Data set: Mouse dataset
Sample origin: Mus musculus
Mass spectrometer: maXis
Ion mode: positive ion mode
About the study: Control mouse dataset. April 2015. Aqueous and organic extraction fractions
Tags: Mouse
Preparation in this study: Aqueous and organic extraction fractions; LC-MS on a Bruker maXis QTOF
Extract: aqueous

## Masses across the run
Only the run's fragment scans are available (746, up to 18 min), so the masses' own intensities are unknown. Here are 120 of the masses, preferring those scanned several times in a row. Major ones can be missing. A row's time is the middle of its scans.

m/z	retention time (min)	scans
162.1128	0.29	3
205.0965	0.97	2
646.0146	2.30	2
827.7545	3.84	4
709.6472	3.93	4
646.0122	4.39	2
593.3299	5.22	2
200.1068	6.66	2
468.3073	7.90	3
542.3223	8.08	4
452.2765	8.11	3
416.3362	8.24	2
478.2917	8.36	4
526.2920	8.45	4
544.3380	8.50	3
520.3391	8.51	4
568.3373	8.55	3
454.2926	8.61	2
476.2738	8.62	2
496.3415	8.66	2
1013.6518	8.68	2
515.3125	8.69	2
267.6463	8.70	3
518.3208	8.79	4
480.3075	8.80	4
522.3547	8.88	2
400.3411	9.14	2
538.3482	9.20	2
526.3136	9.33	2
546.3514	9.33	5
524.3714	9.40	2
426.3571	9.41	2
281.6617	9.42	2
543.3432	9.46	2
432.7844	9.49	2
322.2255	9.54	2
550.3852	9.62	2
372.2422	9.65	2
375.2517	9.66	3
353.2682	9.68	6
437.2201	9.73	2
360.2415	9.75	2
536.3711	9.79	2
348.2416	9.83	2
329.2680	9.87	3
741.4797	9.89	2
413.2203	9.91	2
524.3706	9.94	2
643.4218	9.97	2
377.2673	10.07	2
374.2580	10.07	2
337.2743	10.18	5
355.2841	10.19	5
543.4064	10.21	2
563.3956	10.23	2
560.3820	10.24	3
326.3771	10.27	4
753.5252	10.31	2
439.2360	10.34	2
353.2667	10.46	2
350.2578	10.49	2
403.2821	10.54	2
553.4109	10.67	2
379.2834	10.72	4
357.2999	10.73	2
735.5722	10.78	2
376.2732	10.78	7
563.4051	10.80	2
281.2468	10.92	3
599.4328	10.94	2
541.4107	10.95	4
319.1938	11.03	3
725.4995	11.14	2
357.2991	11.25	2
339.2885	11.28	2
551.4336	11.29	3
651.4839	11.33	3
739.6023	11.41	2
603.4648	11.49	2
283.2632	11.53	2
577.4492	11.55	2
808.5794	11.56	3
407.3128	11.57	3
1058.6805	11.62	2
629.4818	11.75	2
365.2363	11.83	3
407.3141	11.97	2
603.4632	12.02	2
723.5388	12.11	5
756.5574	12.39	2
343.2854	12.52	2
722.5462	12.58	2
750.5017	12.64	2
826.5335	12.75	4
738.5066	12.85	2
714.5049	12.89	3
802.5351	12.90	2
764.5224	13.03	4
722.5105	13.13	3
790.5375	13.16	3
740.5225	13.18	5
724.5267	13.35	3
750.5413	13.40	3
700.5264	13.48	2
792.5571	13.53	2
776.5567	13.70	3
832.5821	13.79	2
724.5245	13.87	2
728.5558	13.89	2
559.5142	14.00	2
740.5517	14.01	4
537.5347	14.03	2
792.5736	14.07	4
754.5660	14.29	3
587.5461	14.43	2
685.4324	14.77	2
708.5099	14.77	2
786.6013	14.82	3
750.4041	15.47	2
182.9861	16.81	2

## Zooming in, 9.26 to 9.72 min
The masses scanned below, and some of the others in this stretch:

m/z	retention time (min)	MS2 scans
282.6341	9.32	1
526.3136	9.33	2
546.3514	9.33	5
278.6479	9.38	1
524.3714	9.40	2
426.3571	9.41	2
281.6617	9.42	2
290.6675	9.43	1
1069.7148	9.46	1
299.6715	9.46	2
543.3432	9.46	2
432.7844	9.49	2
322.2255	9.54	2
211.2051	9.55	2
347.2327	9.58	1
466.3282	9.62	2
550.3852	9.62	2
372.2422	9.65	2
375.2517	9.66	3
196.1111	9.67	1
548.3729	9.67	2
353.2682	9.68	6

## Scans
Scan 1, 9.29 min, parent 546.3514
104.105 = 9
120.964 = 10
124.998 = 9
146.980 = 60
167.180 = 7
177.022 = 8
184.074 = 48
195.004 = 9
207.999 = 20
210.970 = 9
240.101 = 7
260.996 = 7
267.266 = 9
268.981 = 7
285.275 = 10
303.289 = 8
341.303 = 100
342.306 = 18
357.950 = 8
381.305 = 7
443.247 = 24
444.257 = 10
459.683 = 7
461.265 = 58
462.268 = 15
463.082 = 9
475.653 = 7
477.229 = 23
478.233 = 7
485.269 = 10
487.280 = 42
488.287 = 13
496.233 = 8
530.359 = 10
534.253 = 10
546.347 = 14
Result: Tentatively the lipid LPC 18:0 (C26H54NO7P, [M+Na]+).
Peaks:
  104.105: C5H14NO+
  146.980: C2H5NaO4P+
  167.180: C12H23+
  267.266: C18H35O+
  285.275: C18H37O2+
  303.289: C18H39O3+
  341.303: C21H41O3+
  546.347: precursor

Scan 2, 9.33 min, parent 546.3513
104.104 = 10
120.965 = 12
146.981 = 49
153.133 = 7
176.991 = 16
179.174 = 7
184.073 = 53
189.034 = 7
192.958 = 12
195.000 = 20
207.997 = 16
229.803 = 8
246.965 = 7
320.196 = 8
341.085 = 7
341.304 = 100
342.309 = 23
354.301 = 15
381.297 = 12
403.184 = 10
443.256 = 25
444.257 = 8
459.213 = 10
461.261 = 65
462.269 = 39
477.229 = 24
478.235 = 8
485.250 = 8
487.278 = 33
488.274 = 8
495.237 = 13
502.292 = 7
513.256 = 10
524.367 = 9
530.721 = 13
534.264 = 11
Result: Tentatively the lipid LPC 18:0 (C26H54NO7P, [M+Na]+).
Peaks:
  146.981: C2H5NaO4P+
  176.991: C3H7NaO5P+
  207.997: C3H8NNaO6P+
  341.304: C21H41O3+
  403.184: C17H33NaO7P+ (loss of C9H21N)
  461.261: C21H43NaO7P+ (loss of C5H11N)
  487.278: C23H45NaO7P+ (loss of C3H9N)
  488.274: C22H44NNaO7P+ (loss of C4H10)

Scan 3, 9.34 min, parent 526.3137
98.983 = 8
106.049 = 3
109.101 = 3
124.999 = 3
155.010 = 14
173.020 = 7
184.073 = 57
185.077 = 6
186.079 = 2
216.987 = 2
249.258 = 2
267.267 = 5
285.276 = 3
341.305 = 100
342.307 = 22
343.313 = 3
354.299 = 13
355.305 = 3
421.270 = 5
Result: Tentatively the lipid LPS 18:0 (C24H48NO9P, [M+H]+).
Peaks:
  98.983: H4O4P+
  155.010: C3H8O5P+
  173.020: C3H10O6P+
  267.267: C18H35O+
  341.305: C21H41O3+ (loss of C3H8NO6P)
  354.299: C21H40NO3+ (loss of C3H9O6P)
  421.270: C21H42O6P+ (loss of C3H7NO3)

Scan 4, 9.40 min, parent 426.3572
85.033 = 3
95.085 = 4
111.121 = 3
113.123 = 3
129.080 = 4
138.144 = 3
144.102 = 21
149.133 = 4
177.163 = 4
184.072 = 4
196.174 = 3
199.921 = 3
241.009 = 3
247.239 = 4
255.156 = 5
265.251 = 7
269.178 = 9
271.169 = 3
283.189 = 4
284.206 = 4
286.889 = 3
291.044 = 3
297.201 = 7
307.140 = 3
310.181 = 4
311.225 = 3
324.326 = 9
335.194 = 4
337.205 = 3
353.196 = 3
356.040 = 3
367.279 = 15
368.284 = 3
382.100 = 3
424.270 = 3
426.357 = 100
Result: The ion is C25H48NO4+.

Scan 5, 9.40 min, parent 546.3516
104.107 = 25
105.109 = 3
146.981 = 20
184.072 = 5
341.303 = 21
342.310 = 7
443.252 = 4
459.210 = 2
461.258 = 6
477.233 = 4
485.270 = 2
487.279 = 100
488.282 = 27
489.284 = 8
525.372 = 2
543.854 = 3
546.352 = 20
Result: Level 3: C26H54NO7P | [M+Na]+ | LPC 18:0 or isomer.
Peaks:
  104.107: C5H14NO+
  146.981: C2H5NaO4P+
  341.303: C21H41O3+
  443.252: C21H41NaO6P+ (loss of C5H13NO)
  487.279: C23H45NaO7P+ (loss of C3H9N)
  546.352: precursor

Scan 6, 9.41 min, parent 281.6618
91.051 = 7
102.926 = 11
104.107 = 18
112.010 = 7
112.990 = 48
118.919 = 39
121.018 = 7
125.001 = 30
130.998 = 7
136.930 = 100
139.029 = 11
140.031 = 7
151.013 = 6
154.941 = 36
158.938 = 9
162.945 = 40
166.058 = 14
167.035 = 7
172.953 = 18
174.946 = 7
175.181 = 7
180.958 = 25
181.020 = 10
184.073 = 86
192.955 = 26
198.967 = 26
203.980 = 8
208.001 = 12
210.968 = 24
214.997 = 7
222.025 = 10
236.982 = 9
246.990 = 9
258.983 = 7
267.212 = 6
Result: Reads as inorganic or metal-containing ion. A better scan would help confirm this.

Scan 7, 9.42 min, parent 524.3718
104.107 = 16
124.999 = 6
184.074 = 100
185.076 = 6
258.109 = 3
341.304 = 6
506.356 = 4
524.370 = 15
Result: Comes out with scan 1, and together they fit one molecule, C26H54NO7P, as [M+Na]+ there and [M+H]+ here. Lipid: LPC 18:0 (C26H54NO7P, [M+H]+).
Peaks:
  104.107: C5H14NO+
  124.999: C2H6O4P+
  341.304: C21H41O3+ (loss of C5H14NO4P)
  524.370: precursor

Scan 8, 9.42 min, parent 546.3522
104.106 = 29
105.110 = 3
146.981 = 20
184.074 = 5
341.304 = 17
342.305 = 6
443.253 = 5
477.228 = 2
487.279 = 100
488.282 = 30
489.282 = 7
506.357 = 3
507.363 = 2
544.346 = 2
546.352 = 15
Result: Comes out with scan 7, and the two masses fit one molecule, C26H54NO7P, as [M+H]+ there and [M+Na]+ here. Level 3: C26H54NO7P | [M+Na]+ | LPC 18:0 or isomer.
Peaks:
  104.106: C5H14NO+
  146.981: C2H5NaO4P+
  341.304: C21H41O3+
  443.253: C21H41NaO6P+ (loss of C5H13NO)
  487.279: C23H45NaO7P+ (loss of C3H9N)

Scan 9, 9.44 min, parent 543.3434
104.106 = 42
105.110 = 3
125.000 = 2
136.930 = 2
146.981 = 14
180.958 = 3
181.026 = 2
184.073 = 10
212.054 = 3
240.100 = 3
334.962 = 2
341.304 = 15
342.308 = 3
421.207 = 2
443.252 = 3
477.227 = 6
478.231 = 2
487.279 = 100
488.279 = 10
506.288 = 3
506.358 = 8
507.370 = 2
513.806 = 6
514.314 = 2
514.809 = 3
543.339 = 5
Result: Losses from the precursor: C4H8 to 487.279. By mass alone: 104.106 C5H14NO+. Possible markers: 104.106 (choline).

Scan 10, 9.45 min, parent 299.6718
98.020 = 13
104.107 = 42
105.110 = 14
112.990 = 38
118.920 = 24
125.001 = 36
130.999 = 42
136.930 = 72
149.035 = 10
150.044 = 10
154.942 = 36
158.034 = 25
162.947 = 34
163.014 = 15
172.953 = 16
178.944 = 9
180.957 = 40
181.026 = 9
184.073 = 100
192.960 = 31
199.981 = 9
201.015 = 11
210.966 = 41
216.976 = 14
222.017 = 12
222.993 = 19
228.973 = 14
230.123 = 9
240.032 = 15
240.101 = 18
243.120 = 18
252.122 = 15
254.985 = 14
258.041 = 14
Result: Reads as inorganic or metal-containing ion.

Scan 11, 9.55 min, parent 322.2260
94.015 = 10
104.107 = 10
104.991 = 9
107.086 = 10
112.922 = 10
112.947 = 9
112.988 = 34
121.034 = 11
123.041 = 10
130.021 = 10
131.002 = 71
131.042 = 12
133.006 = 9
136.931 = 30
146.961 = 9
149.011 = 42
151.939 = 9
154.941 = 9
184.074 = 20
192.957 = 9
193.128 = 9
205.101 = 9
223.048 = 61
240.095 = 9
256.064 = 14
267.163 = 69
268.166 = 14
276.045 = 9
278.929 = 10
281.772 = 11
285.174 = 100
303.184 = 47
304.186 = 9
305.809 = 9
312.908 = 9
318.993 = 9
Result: By mass alone: 107.086 C8H11+, 104.107 C5H14NO+.

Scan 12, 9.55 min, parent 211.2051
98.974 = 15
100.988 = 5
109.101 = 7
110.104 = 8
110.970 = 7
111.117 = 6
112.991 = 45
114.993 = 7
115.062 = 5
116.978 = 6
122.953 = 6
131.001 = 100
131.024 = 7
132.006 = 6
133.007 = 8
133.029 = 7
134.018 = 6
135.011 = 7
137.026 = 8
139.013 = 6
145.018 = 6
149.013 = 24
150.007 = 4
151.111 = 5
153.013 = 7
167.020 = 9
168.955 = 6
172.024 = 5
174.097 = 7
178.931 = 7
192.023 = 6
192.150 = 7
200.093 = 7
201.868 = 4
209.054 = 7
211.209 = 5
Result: By mass alone: 111.117 C8H15+, 109.101 C8H13+.

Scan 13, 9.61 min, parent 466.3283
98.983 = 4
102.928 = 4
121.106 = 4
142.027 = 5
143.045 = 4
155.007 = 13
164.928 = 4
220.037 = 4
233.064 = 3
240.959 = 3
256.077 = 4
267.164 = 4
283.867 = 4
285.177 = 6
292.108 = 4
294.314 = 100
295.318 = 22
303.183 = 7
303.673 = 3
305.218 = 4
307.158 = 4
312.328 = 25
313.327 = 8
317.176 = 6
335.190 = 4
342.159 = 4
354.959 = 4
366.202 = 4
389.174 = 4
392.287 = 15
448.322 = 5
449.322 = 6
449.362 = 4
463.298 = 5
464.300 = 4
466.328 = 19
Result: Tentatively the lipid LPE O-18:1 (C23H48NO6P, [M+H]+). A better scan would help confirm this.
Peaks:
  143.045: C3H12O4P+
  294.314: C20H40N+ (loss of C3H9O6P)
  366.202: C16H33NO6P+ (loss of C7H16)
  466.328: precursor

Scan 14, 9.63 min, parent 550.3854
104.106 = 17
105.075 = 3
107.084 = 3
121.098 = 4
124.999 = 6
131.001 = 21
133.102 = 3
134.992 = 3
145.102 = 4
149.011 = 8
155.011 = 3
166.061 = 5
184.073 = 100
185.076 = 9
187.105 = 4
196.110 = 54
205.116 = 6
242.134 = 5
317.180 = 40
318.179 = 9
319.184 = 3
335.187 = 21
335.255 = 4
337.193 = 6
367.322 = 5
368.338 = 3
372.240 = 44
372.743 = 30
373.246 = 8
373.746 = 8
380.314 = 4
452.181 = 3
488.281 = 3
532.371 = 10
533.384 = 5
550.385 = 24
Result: Lipid: LPC 20:1 (C28H56NO7P, [M+H]+). The chain is known only by its carbons and double bonds.
Peaks:
  104.106: C5H14NO+
  124.999: C2H6O4P+
  166.061: C5H13NO3P+
  318.179: C15H29NO4P+
  380.314: C23H42NO3+
  532.371: C28H55NO6P+ (loss of H2O)
  550.385: precursor

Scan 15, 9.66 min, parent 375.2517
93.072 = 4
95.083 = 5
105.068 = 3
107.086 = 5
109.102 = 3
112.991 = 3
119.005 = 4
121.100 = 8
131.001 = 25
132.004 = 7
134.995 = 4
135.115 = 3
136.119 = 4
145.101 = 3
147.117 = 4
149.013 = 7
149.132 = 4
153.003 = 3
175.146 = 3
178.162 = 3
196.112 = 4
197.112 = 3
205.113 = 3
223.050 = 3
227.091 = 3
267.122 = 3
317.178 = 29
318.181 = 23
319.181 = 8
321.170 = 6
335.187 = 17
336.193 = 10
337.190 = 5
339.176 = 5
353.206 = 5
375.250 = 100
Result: By mass alone: 149.132 C11H17+, 147.117 C11H15+, 145.101 C11H13+, 121.100 C9H13+, 109.102 C8H13+, 107.086 C8H11+.

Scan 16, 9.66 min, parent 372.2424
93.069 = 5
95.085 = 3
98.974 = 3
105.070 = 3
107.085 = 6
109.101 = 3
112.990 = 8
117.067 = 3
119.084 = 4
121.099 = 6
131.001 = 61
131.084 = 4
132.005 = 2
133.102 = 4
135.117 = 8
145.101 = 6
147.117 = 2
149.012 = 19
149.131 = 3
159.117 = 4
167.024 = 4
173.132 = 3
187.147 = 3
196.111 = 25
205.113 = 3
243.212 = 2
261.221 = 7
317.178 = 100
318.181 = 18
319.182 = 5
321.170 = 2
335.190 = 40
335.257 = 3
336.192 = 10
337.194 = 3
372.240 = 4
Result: Best ion formula, uncertain: C23H35NOP+. Possibly formed in the source. Some main peaks are unassigned, so the spectrum may be mixed.

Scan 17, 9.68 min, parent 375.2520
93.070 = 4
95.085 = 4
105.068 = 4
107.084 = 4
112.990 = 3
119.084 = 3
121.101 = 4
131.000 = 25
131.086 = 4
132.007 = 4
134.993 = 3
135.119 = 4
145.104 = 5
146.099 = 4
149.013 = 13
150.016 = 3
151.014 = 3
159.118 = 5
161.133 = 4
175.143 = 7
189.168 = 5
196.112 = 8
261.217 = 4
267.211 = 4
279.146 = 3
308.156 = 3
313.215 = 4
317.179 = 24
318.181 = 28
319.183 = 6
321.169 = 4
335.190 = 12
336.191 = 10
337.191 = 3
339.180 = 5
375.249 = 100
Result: By mass alone: 131.086 C10H11+, 121.101 C9H13+, 95.085 C7H11+, 93.070 C7H9+.

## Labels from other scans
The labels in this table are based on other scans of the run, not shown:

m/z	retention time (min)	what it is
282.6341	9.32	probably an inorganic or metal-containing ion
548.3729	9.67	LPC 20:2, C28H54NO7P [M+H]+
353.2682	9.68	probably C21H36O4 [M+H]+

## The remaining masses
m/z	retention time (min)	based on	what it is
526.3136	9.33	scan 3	tentatively LPS 18:0, C24H48NO9P [M+H]+
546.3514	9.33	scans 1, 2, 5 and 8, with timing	probably [M+Na]+ of the molecule that gives 524.3714 (LPC 18:0)
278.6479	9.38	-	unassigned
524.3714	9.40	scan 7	LPC 18:0, C26H54NO7P [M+H]+
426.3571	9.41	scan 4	probably C25H48NO4+
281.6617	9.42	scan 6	probably an inorganic or metal-containing ion
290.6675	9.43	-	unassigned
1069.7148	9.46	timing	probably [2M+Na]+ of the molecule that gives 524.3714 (LPC 18:0)
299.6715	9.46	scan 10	probably an inorganic or metal-containing ion
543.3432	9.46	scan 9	unassigned
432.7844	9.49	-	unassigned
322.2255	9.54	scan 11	unassigned
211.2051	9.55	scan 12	unassigned
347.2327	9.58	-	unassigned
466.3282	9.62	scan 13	tentatively LPE O-18:1, C23H48NO6P [M+H]+
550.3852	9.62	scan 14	LPC 20:1, C28H56NO7P [M+H]+
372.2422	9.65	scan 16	tentatively C23H35NOP+ (the spectrum may be mixed)
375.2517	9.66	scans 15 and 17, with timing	probably [M+Na]+ of the molecule that gives 353.2682 (C21H36O4)
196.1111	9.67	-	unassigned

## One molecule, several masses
- At 9.40 min, 3 masses probably come from one molecule, LPC 18:0 (C26H54NO7P): 524.3714 [M+H]+, 546.3514 [M+Na]+ and 1069.7148 [2M+Na]+.
- At 9.68 min, 2 masses probably come from one molecule, C21H36O4: 353.2682 [M+H]+ and 375.2517 [M+Na]+.